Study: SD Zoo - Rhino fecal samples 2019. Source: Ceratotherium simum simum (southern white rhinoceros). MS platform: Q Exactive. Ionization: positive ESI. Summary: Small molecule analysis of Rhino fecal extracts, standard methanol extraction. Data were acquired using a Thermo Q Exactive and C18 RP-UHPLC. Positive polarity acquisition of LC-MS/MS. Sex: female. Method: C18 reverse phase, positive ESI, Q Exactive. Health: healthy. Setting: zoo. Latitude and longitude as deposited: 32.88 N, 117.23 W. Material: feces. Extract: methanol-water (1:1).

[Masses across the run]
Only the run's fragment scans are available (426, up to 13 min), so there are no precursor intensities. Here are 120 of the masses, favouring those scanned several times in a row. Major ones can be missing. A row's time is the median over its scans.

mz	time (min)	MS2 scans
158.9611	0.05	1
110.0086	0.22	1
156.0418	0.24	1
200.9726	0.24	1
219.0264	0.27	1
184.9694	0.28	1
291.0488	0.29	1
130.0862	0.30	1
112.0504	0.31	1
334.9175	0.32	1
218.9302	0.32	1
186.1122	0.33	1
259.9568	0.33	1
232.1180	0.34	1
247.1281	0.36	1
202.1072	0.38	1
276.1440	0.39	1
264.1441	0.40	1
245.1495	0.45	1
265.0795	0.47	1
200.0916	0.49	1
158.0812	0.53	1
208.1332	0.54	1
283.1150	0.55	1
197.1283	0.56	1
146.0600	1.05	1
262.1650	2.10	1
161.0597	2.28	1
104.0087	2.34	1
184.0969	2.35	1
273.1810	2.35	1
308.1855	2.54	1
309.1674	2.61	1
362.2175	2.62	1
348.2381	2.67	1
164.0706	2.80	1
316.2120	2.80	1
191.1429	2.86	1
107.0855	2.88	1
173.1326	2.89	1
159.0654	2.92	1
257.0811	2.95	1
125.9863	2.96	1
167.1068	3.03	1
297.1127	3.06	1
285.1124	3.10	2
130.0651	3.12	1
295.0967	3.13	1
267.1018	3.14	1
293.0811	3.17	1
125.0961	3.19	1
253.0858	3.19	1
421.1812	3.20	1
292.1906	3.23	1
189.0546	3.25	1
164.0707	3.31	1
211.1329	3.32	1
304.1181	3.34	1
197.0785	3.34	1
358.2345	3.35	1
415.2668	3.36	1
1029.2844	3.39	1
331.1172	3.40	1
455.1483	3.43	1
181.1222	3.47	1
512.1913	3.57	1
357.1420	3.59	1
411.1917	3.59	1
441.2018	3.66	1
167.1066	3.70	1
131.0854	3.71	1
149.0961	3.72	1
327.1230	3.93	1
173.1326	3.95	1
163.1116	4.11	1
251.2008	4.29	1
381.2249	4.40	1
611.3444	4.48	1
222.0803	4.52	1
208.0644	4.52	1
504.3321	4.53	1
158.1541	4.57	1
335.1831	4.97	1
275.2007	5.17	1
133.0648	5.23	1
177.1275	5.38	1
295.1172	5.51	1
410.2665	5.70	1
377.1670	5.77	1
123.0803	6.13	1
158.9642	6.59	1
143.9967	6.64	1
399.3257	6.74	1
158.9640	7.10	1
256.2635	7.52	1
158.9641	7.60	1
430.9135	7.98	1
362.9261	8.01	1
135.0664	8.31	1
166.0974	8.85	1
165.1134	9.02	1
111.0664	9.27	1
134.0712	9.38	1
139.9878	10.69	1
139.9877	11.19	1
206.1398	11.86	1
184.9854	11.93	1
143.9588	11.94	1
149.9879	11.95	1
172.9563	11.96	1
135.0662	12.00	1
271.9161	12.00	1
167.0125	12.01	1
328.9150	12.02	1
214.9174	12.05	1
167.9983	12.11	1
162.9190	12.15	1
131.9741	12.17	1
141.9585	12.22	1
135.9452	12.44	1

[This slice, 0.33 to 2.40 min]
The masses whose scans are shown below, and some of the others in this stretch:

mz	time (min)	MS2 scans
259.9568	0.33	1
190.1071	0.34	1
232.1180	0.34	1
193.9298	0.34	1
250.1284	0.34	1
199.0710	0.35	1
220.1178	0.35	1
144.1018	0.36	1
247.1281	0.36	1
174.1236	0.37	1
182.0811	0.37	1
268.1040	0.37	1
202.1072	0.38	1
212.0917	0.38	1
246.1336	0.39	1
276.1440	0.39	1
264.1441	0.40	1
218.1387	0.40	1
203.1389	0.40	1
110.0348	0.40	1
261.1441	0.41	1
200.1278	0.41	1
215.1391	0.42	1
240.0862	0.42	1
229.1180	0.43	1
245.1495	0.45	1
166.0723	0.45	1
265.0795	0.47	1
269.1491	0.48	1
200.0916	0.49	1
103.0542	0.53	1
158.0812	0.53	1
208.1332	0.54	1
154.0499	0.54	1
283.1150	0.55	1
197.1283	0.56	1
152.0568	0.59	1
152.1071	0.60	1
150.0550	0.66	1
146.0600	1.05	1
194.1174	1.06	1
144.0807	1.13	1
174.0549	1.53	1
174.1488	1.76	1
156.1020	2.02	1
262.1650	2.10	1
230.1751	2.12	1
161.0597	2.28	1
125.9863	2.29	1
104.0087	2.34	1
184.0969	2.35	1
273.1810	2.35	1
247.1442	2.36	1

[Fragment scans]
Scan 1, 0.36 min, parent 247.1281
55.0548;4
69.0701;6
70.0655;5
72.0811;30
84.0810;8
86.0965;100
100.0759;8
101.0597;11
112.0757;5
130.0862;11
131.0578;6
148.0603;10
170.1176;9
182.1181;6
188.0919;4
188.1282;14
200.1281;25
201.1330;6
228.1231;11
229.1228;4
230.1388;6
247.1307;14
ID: Tentatively aspartylleucine, CC(C)CC(NC(=O)C(N)CC(=O)O)C(=O)O or a related isomer (C10H18N2O5, [M+H]+). (p = 0.56).
Annotated peaks: 247.1307: C10H19N2O5+ (precursor); 188.1282: C9H18NO3+ (CHNO2 lost); 188.0919: C8H14NO4+ (C2H5NO lost); 170.1176: C9H16NO2+ (CH3NO3 lost); 148.0603: C5H10NO4+ (C5H9NO lost); 130.0862: C6H12NO2+; 112.0757: C6H10NO+; 101.0597: C5H9O2+; 100.0759: C5H10NO+; 86.0965: C5H12N+; 84.0810: C5H10N+; 72.0811: C4H10N+; 70.0655: C4H8N+; 69.0701: C5H9+; 55.0548: C4H7+

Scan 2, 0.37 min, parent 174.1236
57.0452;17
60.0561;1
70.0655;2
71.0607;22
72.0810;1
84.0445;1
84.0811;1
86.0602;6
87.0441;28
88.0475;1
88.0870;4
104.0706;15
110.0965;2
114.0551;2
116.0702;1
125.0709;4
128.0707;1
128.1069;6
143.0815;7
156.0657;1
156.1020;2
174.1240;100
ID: Likely formula C7H15N3O2 ([M+H]+, ion C7H16N3O2+). (p = 0.91).
Annotated peaks: 174.1240: C7H16N3O2+ (precursor); 143.0815: C6H11N2O2+ (CH5N lost); 128.0707: C6H10NO2+ (CH6N2 lost); 125.0709: C6H9N2O+; 114.0551: C5H8NO2+ (C2H8N2 lost); 104.0706: C4H10NO2+ (C3H6N2 lost); 88.0870: C3H10N3+ (C4H6O2 lost); 87.0441: C4H7O2+ (C3H9N3 lost); 86.0602: C4H8NO+ (C3H8N2O lost); 71.0607: C3H7N2+; 70.0655: C4H8N+; 57.0452: C2H5N2+
Candidates for C7H15N3O2 [M+H]+, with the chance of each: CN=C(NC)NCCCC(=O)O (in silico), p=0.21; none of these, p=0.79

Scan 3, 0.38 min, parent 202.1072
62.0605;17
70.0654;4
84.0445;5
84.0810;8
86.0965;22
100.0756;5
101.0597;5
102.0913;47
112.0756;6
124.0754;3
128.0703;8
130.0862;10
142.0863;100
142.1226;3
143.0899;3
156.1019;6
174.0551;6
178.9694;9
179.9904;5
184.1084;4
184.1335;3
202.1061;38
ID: Composition C9H16NO4+; not identified further. (p = 1.00).
Annotated peaks: 202.1061: C9H16NO4+ (precursor); 156.1019: C8H14NO2+ (CH2O2 lost); 142.0863: C7H12NO2+ (C2H4O2 lost); 130.0862: C6H12NO2+ (C3H4O2 lost); 128.0703: C6H10NO2+ (C3H6O2 lost); 112.0756: C6H10NO+ (C3H6O3 lost); 102.0913: C5H12NO+; 101.0597: C5H9O2+; 100.0756: C5H10NO+; 86.0965: C5H12N+; 84.0810: C5H10N+; 84.0445: C4H6NO+; 62.0605: C2H8NO+

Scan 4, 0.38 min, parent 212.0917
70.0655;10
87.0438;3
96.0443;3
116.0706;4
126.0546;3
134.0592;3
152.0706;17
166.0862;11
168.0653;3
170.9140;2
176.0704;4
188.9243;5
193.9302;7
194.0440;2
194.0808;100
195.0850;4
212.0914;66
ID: Likely formula C10H13NO4 ([M+H]+, ion C10H14NO4+). (p = 0.90).
Annotated peaks: 212.0914: C10H14NO4+ (precursor); 194.0808: C10H12NO3+ (H2O lost); 176.0704: C10H10NO2+ (2 H2O lost); 166.0862: C9H12NO2+ (CH2O2 lost); 152.0706: C8H10NO2+ (C2H4O2 lost); 70.0655: C4H8N+
Candidates for C10H13NO4 [M+H]+, with the chance of each: 4-[2-formyl-5-(hydroxymethyl)pyrrol-1-yl]butanoic acid, O=Cc1ccc(CO)n1CCCC(=O)O, p=0.31; none of these, p=0.69

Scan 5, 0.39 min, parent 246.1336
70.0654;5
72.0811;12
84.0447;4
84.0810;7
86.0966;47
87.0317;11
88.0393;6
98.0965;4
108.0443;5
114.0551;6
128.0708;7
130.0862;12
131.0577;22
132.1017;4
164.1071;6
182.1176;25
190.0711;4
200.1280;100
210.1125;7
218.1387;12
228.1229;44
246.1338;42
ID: Composition C11H20NO5+; not identified further. (p = 1.00).
Annotated peaks: 246.1338: C11H20NO5+ (precursor); 228.1229: C11H18NO4+ (H2O lost); 218.1387: C10H20NO4+ (CO lost); 210.1125: C11H16NO3+ (2 H2O lost); 200.1280: C10H18NO3+ (CH2O2 lost); 190.0711: C7H12NO5+ (C4H8 lost); 182.1176: C10H16NO2+ (CH2O2 + H2O lost); 164.1071: C10H14NO+; 132.1017: C6H14NO2+; 130.0862: C6H12NO2+; 128.0708: C6H10NO2+; 114.0551: C5H8NO2+; 108.0443: C6H6NO+; 98.0965: C6H12N+; 88.0393: C3H6NO2+; 86.0966: C5H12N+; 84.0810: C5H10N+; 84.0447: C4H6NO+; 72.0811: C4H10N+; 70.0654: C4H8N+

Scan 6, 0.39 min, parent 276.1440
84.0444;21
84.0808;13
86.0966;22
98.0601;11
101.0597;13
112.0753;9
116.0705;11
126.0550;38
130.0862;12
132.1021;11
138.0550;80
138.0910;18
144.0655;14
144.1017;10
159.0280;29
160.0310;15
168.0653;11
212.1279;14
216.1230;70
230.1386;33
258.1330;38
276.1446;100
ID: Composition C12H22NO6+; not identified further. (p = 1.00). Class: Carboxylic acids and derivatives.
Annotated peaks: 276.1446: C12H22NO6+ (precursor); 258.1330: C12H20NO5+ (H2O lost); 230.1386: C11H20NO4+ (CH2O2 lost); 216.1230: C10H18NO4+ (C2H4O2 lost); 212.1279: C11H18NO3+ (CH2O2 + H2O lost); 159.0280: C6H7O5+; 144.1017: C7H14NO2+; 144.0655: C6H10NO3+; 138.0910: C8H12NO+; 138.0550: C7H8NO2+; 132.1021: C6H14NO2+; 130.0862: C6H12NO2+; 126.0550: C6H8NO2+; 116.0705: C5H10NO2+; 112.0753: C6H10NO+; 101.0597: C5H9O2+; 98.0601: C5H8NO+; 86.0966: C5H12N+; 84.0808: C5H10N+; 84.0444: C4H6NO+
Candidates for C12H23NO7 [M+H-H2O]+, with the chance of each: CC(C)CC(NC(C=O)C(O)C(O)C(O)CO)C(=O)O, p=0.25; CC(C)CC(NCC(=O)C(O)C(O)C(O)CO)C(=O)O, p=0.06; none of these, p=0.69

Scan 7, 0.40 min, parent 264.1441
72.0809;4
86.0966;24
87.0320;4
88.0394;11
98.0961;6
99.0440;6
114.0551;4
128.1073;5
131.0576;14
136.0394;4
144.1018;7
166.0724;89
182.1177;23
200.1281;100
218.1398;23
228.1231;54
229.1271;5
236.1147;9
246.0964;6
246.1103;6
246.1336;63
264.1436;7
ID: Likely formula C11H21NO6 ([M+H]+, ion C11H22NO6+). (p = 0.94).
Annotated peaks: 264.1436: C11H22NO6+ (precursor); 246.1336: C11H20NO5+ (H2O lost); 228.1231: C11H18NO4+ (2 H2O lost); 200.1281: C10H18NO3+ (CH2O2 + H2O lost); 182.1177: C10H16NO2+; 144.1018: C7H14NO2+; 136.0394: C7H6NO2+; 128.1073: C7H14NO+; 114.0551: C5H8NO2+; 99.0440: C5H7O2+; 98.0961: C6H12N+; 88.0394: C3H6NO2+; 86.0966: C5H12N+; 72.0809: C4H10N+
Candidates for C11H21NO6 [M+H]+, with the chance of each: CC(C)CC(NCC(=O)C(O)C(O)CO)C(=O)O, p=0.19; CC(C)CC(NCC1(O)OCC(O)C1O)C(=O)O (in silico), p=0.06; none of these, p=0.75

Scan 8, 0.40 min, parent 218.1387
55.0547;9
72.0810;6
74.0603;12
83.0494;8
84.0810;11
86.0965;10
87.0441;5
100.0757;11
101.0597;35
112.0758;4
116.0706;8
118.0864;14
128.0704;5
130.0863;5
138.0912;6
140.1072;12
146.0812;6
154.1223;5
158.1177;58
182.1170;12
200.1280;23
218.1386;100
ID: Composition C10H20NO4+; not identified further. (p = 1.00).
Annotated peaks: 218.1386: C10H20NO4+ (precursor); 200.1280: C10H18NO3+ (H2O lost); 182.1170: C10H16NO2+ (2 H2O lost); 158.1177: C8H16NO2+ (C2H4O2 lost); 154.1223: C9H16NO+ (CH2O2 + H2O lost); 146.0812: C6H12NO3+ (C4H8O lost); 140.1072: C8H14NO+ (C2H6O3 lost); 138.0912: C8H12NO+; 130.0863: C6H12NO2+ (C4H8O2 lost); 128.0704: C6H10NO2+ (C4H10O2 lost); 118.0864: C5H12NO2+; 116.0706: C5H10NO2+; 112.0758: C6H10NO+; 101.0597: C5H9O2+; 100.0757: C5H10NO+; 87.0441: C4H7O2+; 86.0965: C5H12N+; 84.0810: C5H10N+; 83.0494: C5H7O+; 74.0603: C3H8NO+; 72.0810: C4H10N+; 55.0547: C4H7+

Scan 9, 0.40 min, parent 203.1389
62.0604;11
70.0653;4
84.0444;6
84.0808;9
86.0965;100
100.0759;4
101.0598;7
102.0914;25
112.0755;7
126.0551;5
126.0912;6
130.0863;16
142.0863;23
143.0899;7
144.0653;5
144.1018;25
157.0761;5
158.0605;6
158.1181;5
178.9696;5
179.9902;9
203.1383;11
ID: Composition C9H19N2O3+; not identified further. (p = 0.99).
Annotated peaks: 203.1383: C9H19N2O3+ (precursor); 158.1181: C8H16NO2+ (CH3NO lost); 144.1018: C7H14NO2+ (C2H5NO lost); 144.0653: C6H10NO3+ (C3H9N lost); 142.0863: C7H12NO2+ (C2H7NO lost); 130.0863: C6H12NO2+ (C3H7NO lost); 126.0912: C7H12NO+ (C2H7NO2 lost); 126.0551: C6H8NO2+; 112.0755: C6H10NO+ (C3H9NO2 lost); 102.0914: C5H12NO+; 101.0598: C5H9O2+; 100.0759: C5H10NO+; 86.0965: C5H12N+; 84.0808: C5H10N+; 84.0444: C4H6NO+; 62.0604: C2H8NO+

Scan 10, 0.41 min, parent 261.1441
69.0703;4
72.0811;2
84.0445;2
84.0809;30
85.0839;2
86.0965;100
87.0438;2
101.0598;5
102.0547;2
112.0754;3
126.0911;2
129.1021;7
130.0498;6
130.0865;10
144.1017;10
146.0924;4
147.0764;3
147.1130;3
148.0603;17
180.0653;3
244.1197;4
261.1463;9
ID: Likely formula C11H20N2O5 ([M+H]+, ion C11H21N2O5+). (p = 0.98). Class: Carboxylic acids and derivatives.
Annotated peaks: 261.1463: C11H21N2O5+ (precursor); 148.0603: C5H10NO4+; 144.1017: C7H14NO2+; 130.0865: C6H12NO2+; 130.0498: C5H8NO3+; 129.1021: C6H13N2O+; 101.0598: C5H9O2+; 86.0965: C5H12N+; 84.0809: C5H10N+
Candidates for C11H20N2O5 [M+H]+, with the chance of each: Leu-Glu, CC(C)CC(N)C(=O)NC(CCC(=O)O)C(=O)O, p=0.11; Isoleucylglutamate, CCC(C)C(N)C(=O)NC(CCC(=O)O)C(=O)O, p=0.05; none of these, p=0.84

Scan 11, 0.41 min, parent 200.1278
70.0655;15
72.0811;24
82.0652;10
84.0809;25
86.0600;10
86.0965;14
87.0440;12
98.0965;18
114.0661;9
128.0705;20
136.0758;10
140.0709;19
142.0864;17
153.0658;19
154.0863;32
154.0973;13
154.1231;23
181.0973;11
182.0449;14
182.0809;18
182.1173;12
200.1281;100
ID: Composition C10H18NO3+; not identified further. (p = 0.99).
Annotated peaks: 200.1281: C10H18NO3+ (precursor); 182.1173: C10H16NO2+ (H2O lost); 154.1231: C9H16NO+ (CH2O2 lost); 154.0863: C8H12NO2+ (C2H6O lost); 142.0864: C7H12NO2+ (C3H6O lost); 140.0709: C7H10NO2+ (C3H8O lost); 136.0758: C8H10NO+; 128.0705: C6H10NO2+ (C4H8O lost); 98.0965: C6H12N+; 87.0440: C4H7O2+; 86.0965: C5H12N+; 86.0600: C4H8NO+; 84.0809: C5H10N+; 82.0652: C5H8N+; 72.0811: C4H10N+; 70.0655: C4H8N+

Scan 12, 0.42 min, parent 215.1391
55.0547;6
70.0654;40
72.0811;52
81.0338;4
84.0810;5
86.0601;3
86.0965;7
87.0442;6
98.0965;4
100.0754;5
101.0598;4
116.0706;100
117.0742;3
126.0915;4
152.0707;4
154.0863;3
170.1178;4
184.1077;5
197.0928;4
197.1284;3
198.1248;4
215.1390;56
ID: Formula C10H18N2O3, ion [M+H]+. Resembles Valylproline (CC(C)C(N)C(=O)N1CCCC1C(=O)O) but not peak for peak; possibly an isomer. (Organic acids and derivatives / Carboxylic acids and derivatives).
Annotated peaks: 215.1390: C10H19N2O3+ (precursor); 152.0707: C8H10NO2+; 116.0706: C5H10NO2+ (C5H9NO lost); 86.0965: C5H12N+; 84.0810: C5H10N+; 72.0811: C4H10N+; 70.0654: C4H8N+; 55.0547: C4H7+

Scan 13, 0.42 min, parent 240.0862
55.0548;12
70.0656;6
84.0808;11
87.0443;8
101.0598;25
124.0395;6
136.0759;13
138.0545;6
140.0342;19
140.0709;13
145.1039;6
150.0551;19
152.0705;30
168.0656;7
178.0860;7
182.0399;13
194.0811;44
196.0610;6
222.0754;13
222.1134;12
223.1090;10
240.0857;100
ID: Best ion formula, uncertain: C11H14NO5+. (p = 0.79).
Annotated peaks: 240.0857: C11H14NO5+ (precursor); 222.0754: C11H12NO4+ (H2O lost); 196.0610: C9H10NO4+ (C2H4O lost); 194.0811: C10H12NO3+ (CH2O2 lost); 178.0860: C10H12NO2+ (CH2O3 lost); 168.0656: C8H10NO3+ (C3H4O2 lost); 152.0705: C8H10NO2+ (C3H4O3 lost); 150.0551: C8H8NO2+ (C3H6O3 lost); 140.0709: C7H10NO2+; 140.0342: C6H6NO3+; 138.0545: C7H8NO2+; 136.0759: C8H10NO+; 124.0395: C6H6NO2+; 101.0598: C5H9O2+; 87.0443: C4H7O2+; 84.0808: C5H10N+; 70.0656: C4H8N+; 55.0548: C4H7+

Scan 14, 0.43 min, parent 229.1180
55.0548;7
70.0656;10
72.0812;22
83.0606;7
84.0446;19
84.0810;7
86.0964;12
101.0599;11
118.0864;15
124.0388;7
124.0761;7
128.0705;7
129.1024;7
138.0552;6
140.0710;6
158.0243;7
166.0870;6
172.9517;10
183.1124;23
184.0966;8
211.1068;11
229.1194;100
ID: Appears at about the same time as scan 1, and together they fit one molecule, C10H18N2O5, as [M+H]+ there and [M+H-H2O]+ here. So this ion is probably C10H17N2O4+.
Annotated peaks: 229.1194: C10H17N2O4+ (precursor); 211.1068: C10H15N2O3+ (H2O lost); 184.0966: C9H14NO3+ (CH3NO lost); 183.1124: C9H15N2O2+ (CH2O2 lost); 166.0870: C9H12NO2+ (CH5NO2 lost); 140.0710: C7H10NO2+ (C3H7NO2 lost); 138.0552: C7H8NO2+ (C3H9NO2 lost); 129.1024: C6H13N2O+; 128.0705: C6H10NO2+; 124.0761: C7H10NO+; 124.0388: C6H6NO2+; 118.0864: C5H12NO2+; 101.0599: C5H9O2+; 86.0964: C5H12N+; 84.0810: C5H10N+; 84.0446: C4H6NO+; 83.0606: C4H7N2+; 72.0812: C4H10N+; 70.0656: C4H8N+; 55.0548: C4H7+

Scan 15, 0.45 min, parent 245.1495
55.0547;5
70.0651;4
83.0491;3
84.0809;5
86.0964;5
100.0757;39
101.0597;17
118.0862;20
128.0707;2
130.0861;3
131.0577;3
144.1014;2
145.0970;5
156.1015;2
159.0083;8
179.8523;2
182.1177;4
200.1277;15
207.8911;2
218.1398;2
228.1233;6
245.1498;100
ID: Composition C11H21N2O4+; not identified further. (p = 1.00). Class: Carboxylic acids and derivatives.
Annotated peaks: 245.1498: C11H21N2O4+ (precursor); 228.1233: C11H18NO4+ (NH3 lost); 200.1277: C10H18NO3+ (CH3NO lost); 182.1177: C10H16NO2+ (CH5NO2 lost); 156.1015: C8H14NO2+ (C3H7NO2 lost); 145.0970: C6H13N2O2+; 144.1014: C7H14NO2+; 130.0861: C6H12NO2+; 128.0707: C6H10NO2+; 118.0862: C5H12NO2+; 101.0597: C5H9O2+; 100.0757: C5H10NO+; 86.0964: C5H12N+; 84.0809: C5H10N+; 83.0491: C5H7O+; 70.0651: C4H8N+; 55.0547: C4H7+

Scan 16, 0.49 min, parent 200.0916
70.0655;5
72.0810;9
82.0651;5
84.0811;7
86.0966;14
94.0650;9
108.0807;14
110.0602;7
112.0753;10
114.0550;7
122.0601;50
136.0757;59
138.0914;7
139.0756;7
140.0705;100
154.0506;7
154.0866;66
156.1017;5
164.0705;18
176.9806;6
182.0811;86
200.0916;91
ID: Composition C9H14NO4+; not identified further. (p = 1.00).
Annotated peaks: 200.0916: C9H14NO4+ (precursor); 182.0811: C9H12NO3+ (H2O lost); 164.0705: C9H10NO2+ (2 H2O lost); 156.1017: C8H14NO2+ (CO2 lost); 154.0866: C8H12NO2+ (CH2O2 lost); 154.0506: C7H8NO3+ (C2H6O lost); 140.0705: C7H10NO2+ (C2H4O2 lost); 139.0756: C8H11O2+ (CH3NO2 lost); 138.0914: C8H12NO+ (CH2O3 lost); 136.0757: C8H10NO+ (CH2O2 + H2O lost); 122.0601: C7H8NO+ (C2H6O3 lost); 114.0550: C5H8NO2+ (C4H6O2 lost); 112.0753: C6H10NO+ (C3H4O3 lost); 110.0602: C6H8NO+ (C3H6O3 lost); 108.0807: C7H10N+ (C2H4O4 lost); 94.0650: C6H8N+; 86.0966: C5H12N+; 84.0811: C5H10N+; 82.0651: C5H8N+; 72.0810: C4H10N+; 70.0655: C4H8N+

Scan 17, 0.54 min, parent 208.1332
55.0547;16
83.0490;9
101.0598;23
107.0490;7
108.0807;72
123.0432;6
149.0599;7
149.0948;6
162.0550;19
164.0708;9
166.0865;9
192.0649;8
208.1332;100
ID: Composition C12H18NO2+; not identified further. (p = 1.00).
Annotated peaks: 208.1332: C12H18NO2+ (precursor); 166.0865: C9H12NO2+ (C3H6 lost); 164.0708: C9H10NO2+ (C3H8 lost); 149.0599: C9H9O2+ (C3H9N lost); 123.0432: C7H7O2+ (C5H11N lost); 108.0807: C7H10N+; 107.0490: C7H7O+; 101.0598: C5H9O2+; 83.0490: C5H7O+; 55.0547: C4H7+

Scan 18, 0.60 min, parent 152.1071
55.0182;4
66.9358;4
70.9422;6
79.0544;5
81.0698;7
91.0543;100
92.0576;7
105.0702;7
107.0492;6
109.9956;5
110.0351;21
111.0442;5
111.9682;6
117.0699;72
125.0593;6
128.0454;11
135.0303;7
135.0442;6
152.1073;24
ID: Composition C9H14NO+; not identified further. (p = 1.00). Class: Benzene and substituted derivatives.
Annotated peaks: 152.1073: C9H14NO+ (precursor); 117.0699: C9H9+ (H2O + NH3 lost); 107.0492: C7H7O+ (C2H7N lost); 105.0702: C8H9+ (CH5NO lost); 91.0543: C7H7+ (C2H7NO lost); 81.0698: C6H9+ (C3H5NO lost); 79.0544: C6H7+ (C3H7NO lost)

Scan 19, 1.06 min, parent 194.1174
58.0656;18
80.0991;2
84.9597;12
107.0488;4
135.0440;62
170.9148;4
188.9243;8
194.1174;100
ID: Composition C11H16NO2+; not identified further. (p = 1.00).
Annotated peaks: 194.1174: C11H16NO2+ (precursor); 135.0440: C8H7O2+ (C3H9N lost); 107.0488: C7H7O+ (C4H9NO lost); 58.0656: C3H8N+
Candidates for C11H16NO2 [M]+, with the chance of each: (4-carboxyphenyl)methyl-trimethylazanium, C[N+](C)(C)Cc1ccc(C(=O)O)cc1, p=0.32; (3-carboxyphenyl)methyl-trimethylazanium, C[N+](C)(C)Cc1cccc(C(=O)O)c1, p=0.05; none of these, p=0.63

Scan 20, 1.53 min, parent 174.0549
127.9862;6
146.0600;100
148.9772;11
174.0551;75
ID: Likely formula C10H7NO2 ([M+H]+, ion C10H8NO2+). (p = 0.96).
Annotated peaks: 174.0551: C10H8NO2+ (precursor); 146.0600: C9H8NO+ (CO lost)
Candidates for C10H7NO2 [M+H]+, with the chance of each: N-Phenylmaleimide, O=C1C=CC(=O)N1c1ccccc1, p=0.28; 2-quinolinecarboxylic acid, O=C(O)c1ccc2ccccc2n1, p=0.04; none of these, p=0.68

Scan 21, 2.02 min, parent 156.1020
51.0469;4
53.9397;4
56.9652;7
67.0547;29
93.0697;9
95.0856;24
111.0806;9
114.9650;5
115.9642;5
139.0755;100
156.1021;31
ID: Composition C8H14NO2+; not identified further. (p = 0.99).
Annotated peaks: 156.1021: C8H14NO2+ (precursor); 139.0755: C8H11O2+ (NH3 lost); 111.0806: C7H11O+ (CH3NO lost); 95.0856: C7H11+ (CH3NO2 lost); 93.0697: C7H9+ (CH5NO2 lost); 67.0547: C5H7+ (C3H7NO2 lost)

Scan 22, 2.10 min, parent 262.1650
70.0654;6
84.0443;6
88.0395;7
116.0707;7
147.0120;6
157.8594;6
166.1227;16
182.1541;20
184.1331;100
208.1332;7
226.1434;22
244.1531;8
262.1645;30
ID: Likely formula C12H23NO5 ([M+H]+, ion C12H24NO5+). (p = 0.95).
Annotated peaks: 262.1645: C12H24NO5+ (precursor); 226.1434: C12H20NO3+ (2 H2O lost); 208.1332: C12H18NO2+ (3 H2O lost); 184.1331: C10H18NO2+ (C2H6O3 lost); 182.1541: C11H20NO+ (CH4O4 lost); 166.1227: C10H16NO+; 116.0707: C5H10NO2+; 88.0395: C3H6NO2+; 84.0443: C4H6NO+; 70.0654: C4H8N+

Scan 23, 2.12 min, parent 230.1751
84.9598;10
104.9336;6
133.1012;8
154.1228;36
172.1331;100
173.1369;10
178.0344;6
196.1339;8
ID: Likely formula C12H23NO3 ([M+H]+, ion C12H24NO3+). (p = 0.96).
Annotated peaks: 196.1339: C11H18NO2+; 172.1331: C9H18NO2+ (C3H6O lost); 154.1228: C9H16NO+ (C3H8O2 lost); 133.1012: C10H13+

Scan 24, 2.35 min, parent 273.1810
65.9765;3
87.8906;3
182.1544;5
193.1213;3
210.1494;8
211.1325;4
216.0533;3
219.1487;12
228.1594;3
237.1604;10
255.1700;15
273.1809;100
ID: Composition C13H25N2O4+; not identified further. (p = 0.99).
Annotated peaks: 273.1809: C13H25N2O4+ (precursor); 255.1700: C13H23N2O3+ (H2O lost); 237.1604: C13H21N2O2+ (2 H2O lost); 228.1594: C12H22NO3+ (CH3NO lost); 219.1487: C13H19N2O+ (3 H2O lost); 211.1325: C12H19O3+ (CH6N2O lost); 210.1494: C12H20NO2+ (CH5NO2 lost); 182.1544: C11H20NO+ (C2H5NO3 lost)

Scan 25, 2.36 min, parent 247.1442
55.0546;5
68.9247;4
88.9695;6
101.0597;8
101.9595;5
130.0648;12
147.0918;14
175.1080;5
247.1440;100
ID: Composition C14H19N2O2+; not identified further. (p = 0.99).
Annotated peaks: 247.1440: C14H19N2O2+ (precursor); 147.0918: C9H11N2+; 130.0648: C9H8N+; 101.0597: C5H9O2+; 55.0546: C4H7+

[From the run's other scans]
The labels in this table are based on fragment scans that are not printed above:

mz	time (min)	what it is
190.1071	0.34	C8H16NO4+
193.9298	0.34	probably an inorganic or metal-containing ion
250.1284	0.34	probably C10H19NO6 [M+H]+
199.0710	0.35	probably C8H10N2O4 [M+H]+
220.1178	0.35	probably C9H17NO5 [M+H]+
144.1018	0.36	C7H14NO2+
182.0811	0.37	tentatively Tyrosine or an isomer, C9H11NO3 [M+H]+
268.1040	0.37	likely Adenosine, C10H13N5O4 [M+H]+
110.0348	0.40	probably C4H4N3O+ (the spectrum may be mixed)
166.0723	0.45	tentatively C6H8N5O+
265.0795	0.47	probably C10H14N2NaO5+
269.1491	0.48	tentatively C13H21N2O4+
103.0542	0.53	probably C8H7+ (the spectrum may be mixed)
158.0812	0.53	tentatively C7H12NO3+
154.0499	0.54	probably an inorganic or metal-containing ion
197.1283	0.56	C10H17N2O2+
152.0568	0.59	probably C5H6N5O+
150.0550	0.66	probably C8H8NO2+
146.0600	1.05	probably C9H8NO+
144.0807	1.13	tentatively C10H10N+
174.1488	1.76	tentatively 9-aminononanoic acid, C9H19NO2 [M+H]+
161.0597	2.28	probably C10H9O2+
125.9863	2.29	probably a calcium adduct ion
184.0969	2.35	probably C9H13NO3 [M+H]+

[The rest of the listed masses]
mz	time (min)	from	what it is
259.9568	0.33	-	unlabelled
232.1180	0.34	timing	probably [M+H-H2O]+ of the molecule that gives 250.1284 (C10H19NO6)
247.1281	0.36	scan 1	tentatively aspartylleucine or an isomer, C10H18N2O5 [M+H]+
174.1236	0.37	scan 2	probably C7H15N3O2 [M+H]+
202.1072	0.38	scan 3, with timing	probably [M+H-H2O]+ of the molecule that gives 220.1178 (C9H17NO5)
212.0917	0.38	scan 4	probably C10H13NO4 [M+H]+
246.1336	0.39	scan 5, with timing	probably [M+H-H2O]+ of the molecule that gives 264.1441 (C11H21NO6)
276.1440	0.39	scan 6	C12H22NO6+
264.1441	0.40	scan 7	probably C11H21NO6 [M+H]+
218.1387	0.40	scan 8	C10H20NO4+
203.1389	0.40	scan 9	C9H19N2O3+
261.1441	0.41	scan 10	probably C11H20N2O5 [M+H]+
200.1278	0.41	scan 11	C10H18NO3+
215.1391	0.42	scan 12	tentatively Valylproline or an isomer, C10H18N2O3 [M+H]+
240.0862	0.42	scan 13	tentatively C11H14NO5+
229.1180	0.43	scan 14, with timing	probably [M+H-H2O]+ of the molecule that gives 247.1281 (tentatively aspartylleucine or an isomer)
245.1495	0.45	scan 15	C11H21N2O4+
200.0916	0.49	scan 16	C9H14NO4+
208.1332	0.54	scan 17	C12H18NO2+
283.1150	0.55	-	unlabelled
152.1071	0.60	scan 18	C9H14NO+
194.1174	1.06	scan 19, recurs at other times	C11H16NO2+ (perhaps background, or a peak's tail)
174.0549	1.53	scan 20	probably C10H7NO2 [M+H]+
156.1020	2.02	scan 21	C8H14NO2+
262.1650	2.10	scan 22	probably C12H23NO5 [M+H]+
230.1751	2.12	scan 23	probably C12H23NO3 [M+H]+
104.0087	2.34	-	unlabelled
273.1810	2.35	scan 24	C13H25N2O4+
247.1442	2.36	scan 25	C14H19N2O2+

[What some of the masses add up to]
- At 0.34 min, 2 masses probably come from one molecule, C10H19NO6: 250.1284 [M+H]+ and 232.1180 [M+H-H2O]+.
- At 0.35 min, 2 masses probably come from one molecule, C9H17NO5: 220.1178 [M+H]+ and 202.1072 [M+H-H2O]+.
- At 0.36 min, 2 masses probably come from one molecule, tentatively aspartylleucine or an isomer (C10H18N2O5): 247.1281 [M+H]+ and 229.1180 [M+H-H2O]+.
- At 0.40 min, 2 masses probably come from one molecule, C11H21NO6: 264.1441 [M+H]+ and 246.1336 [M+H-H2O]+.